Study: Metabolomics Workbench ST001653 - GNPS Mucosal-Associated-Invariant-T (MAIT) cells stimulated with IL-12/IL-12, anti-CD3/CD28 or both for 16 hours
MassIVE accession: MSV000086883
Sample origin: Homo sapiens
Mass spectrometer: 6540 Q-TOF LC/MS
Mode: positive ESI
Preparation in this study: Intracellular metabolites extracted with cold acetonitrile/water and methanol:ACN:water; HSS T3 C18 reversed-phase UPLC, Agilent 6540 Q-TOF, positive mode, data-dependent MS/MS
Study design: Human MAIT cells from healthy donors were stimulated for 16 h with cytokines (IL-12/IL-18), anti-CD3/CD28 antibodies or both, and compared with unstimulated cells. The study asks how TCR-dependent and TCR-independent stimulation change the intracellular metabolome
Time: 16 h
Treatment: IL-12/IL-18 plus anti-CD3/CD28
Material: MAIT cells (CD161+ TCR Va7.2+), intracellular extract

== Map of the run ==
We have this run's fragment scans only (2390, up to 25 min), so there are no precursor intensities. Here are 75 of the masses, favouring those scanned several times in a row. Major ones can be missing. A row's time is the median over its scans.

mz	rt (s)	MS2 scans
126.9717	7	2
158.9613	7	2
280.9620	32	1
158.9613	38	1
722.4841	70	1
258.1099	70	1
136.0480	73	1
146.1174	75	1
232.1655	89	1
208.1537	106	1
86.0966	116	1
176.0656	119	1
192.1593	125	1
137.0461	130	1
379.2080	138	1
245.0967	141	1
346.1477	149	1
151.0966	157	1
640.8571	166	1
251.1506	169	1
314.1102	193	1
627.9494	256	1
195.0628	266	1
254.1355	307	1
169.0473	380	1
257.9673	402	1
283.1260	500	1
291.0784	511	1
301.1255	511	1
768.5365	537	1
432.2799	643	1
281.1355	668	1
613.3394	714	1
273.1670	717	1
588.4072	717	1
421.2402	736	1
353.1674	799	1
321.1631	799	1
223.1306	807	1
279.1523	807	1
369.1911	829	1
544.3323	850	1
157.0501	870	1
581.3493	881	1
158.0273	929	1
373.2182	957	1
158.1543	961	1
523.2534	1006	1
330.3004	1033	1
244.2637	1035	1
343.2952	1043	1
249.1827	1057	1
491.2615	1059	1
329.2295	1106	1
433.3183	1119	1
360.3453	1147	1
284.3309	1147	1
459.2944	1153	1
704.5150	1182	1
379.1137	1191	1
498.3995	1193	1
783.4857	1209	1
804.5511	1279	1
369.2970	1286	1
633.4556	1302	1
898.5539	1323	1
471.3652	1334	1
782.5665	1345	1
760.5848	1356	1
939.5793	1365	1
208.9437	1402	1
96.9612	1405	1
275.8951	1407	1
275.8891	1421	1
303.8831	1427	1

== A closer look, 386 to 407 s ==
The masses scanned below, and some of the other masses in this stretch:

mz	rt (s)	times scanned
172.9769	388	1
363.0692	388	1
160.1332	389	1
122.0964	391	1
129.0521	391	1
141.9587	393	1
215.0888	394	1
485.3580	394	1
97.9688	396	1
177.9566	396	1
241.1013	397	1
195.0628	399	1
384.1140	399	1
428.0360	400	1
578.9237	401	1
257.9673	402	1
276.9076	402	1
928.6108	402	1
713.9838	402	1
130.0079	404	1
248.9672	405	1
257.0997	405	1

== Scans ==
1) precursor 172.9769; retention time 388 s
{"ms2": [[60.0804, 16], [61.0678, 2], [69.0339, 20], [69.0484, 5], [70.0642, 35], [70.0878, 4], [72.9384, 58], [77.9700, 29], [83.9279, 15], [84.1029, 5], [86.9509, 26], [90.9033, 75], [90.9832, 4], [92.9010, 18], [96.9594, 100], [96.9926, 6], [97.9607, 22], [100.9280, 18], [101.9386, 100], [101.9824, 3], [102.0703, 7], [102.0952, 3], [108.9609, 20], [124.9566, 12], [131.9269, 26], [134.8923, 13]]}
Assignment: Reads as inorganic or metal-containing ion. (p = 0.65)

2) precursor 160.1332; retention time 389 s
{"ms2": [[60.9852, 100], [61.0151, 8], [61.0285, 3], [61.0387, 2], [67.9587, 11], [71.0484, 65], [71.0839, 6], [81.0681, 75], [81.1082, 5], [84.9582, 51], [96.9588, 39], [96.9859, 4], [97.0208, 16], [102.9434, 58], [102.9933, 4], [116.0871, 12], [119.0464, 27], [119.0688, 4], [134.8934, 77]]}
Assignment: Tentative composition C8H18NO2+. Much of the strong signal is not assigned to this ion.

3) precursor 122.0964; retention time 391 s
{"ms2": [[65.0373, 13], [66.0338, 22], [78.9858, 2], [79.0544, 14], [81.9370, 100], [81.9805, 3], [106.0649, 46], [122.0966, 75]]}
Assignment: The ion is C8H12N+.

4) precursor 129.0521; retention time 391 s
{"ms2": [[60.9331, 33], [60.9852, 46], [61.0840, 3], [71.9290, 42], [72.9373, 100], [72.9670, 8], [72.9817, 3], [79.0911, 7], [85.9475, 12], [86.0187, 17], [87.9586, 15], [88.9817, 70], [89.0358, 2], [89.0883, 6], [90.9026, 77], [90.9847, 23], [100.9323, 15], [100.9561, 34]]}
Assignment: Reads as inorganic or metal-containing ion. A better scan would help confirm this. (p = 0.78)

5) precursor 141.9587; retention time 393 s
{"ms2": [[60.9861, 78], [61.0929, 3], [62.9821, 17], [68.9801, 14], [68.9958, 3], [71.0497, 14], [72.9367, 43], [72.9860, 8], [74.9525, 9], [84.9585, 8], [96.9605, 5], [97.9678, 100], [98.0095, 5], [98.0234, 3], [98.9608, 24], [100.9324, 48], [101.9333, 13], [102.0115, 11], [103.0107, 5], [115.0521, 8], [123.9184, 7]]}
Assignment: Reads as inorganic or metal-containing ion. (p = 0.80)

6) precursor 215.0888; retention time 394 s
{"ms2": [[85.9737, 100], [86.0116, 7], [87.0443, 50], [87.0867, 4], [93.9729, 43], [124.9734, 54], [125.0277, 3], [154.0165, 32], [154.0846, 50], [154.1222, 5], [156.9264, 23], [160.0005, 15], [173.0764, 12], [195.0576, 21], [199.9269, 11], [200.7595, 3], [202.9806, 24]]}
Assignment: Tentative composition C14H15S+. A better scan would help confirm this. Much of the strong signal is not assigned to this ion.

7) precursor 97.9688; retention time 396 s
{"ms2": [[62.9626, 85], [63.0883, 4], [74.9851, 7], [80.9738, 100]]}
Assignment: Reads as inorganic or metal-containing ion. A better scan would help confirm this. (p = 0.78)

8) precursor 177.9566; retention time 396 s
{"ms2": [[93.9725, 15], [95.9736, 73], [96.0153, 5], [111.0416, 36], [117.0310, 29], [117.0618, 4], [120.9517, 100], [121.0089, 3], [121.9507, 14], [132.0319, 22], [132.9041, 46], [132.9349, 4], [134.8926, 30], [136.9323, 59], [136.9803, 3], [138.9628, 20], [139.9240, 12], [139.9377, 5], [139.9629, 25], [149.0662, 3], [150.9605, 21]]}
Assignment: Reads as inorganic or metal-containing ion. (p = 0.65)

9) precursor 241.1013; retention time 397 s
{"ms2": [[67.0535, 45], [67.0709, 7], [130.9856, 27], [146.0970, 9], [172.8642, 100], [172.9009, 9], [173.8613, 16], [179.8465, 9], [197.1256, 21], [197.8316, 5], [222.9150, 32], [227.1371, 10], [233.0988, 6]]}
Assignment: Small ions: 146.0970 C10H12N+, 67.0535 C5H7+. Formula: undetermined. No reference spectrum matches.

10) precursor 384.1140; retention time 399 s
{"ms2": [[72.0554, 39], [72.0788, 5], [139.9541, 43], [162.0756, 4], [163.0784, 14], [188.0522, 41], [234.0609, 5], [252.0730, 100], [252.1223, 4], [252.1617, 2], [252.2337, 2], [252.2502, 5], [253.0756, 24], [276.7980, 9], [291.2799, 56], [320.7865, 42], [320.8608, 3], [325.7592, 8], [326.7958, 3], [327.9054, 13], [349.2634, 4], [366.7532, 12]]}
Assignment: [M+H]+ of C14H17N5O8, probably S-N6-succinyladenosine, O=C(O)CC(Nc1ncnc2c1ncn2C1OC(CO)C(O)C1O)C(=O)O.

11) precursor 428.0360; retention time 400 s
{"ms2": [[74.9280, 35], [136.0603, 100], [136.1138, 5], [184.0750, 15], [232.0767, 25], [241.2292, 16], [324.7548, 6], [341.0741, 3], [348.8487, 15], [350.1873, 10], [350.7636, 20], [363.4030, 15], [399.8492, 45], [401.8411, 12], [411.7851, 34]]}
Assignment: Tentatively Adenosine 3',5'-diphosphate, Nc1ncnc2c1ncn2C1OC(COP(=O)(O)O)C(OP(=O)(O)O)C1O or a related isomer (C10H15N5O10P2, [M+H]+).

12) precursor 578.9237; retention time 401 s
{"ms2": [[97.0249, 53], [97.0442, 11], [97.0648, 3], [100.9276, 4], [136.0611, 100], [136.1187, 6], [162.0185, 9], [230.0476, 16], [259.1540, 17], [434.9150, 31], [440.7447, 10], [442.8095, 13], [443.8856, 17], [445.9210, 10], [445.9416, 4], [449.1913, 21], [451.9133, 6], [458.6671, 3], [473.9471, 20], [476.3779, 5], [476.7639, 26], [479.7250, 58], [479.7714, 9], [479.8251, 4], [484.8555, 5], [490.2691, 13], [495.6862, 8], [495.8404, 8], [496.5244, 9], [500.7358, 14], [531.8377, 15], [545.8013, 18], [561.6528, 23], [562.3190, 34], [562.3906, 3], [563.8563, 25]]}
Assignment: Reads as inorganic or metal-containing ion. (p = 0.65)

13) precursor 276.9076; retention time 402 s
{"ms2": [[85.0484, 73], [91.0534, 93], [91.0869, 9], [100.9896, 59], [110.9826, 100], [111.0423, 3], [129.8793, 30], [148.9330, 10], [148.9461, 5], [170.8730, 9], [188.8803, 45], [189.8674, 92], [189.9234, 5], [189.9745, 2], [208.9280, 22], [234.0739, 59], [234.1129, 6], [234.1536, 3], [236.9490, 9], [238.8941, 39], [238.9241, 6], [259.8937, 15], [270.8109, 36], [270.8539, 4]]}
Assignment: Reads as inorganic or metal-containing ion. (p = 0.65)

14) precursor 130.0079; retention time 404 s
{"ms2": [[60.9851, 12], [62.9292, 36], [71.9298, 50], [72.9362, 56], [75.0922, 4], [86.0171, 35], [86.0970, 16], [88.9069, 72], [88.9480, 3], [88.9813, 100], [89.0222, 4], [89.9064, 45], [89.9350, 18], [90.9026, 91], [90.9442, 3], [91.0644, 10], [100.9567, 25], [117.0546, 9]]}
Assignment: Reads as inorganic or metal-containing ion. (p = 0.65)

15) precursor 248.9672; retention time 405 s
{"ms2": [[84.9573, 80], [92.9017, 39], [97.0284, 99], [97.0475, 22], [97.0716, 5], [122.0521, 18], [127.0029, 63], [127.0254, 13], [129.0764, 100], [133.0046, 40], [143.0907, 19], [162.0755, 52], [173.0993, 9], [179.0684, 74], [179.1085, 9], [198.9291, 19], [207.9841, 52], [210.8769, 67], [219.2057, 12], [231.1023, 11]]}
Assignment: Formula: undetermined. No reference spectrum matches.

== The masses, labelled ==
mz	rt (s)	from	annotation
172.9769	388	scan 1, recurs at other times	probably an inorganic or metal-containing ion (perhaps background, or a peak's tail)
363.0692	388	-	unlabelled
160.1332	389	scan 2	tentatively C8H18NO2+ (the spectrum may be mixed)
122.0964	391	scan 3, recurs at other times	probably C8H12N+ (perhaps background, or a peak's tail)
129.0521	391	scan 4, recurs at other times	probably an inorganic or metal-containing ion (perhaps background, or a peak's tail)
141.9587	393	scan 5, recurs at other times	probably an inorganic or metal-containing ion (perhaps background, or a peak's tail)
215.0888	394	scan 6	tentatively C14H15S+ (the spectrum may be mixed)
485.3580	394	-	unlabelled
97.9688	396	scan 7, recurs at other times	probably an inorganic or metal-containing ion (perhaps background, or a peak's tail)
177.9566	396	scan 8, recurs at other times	probably an inorganic or metal-containing ion (perhaps background, or a peak's tail)
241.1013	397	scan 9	unlabelled
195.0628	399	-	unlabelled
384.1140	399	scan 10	likely S-N6-succinyladenosine, C14H17N5O8 [M+H]+
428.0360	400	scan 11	tentatively Adenosine 3',5'-diphosphate or an isomer, C10H15N5O10P2 [M+H]+
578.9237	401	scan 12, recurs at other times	probably an inorganic or metal-containing ion (perhaps background, or a peak's tail)
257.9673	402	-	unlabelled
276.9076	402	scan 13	probably an inorganic or metal-containing ion
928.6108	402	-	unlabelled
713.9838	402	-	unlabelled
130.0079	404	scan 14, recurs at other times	probably an inorganic or metal-containing ion (perhaps background, or a peak's tail)
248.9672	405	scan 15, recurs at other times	unlabelled (perhaps background, or a peak's tail)
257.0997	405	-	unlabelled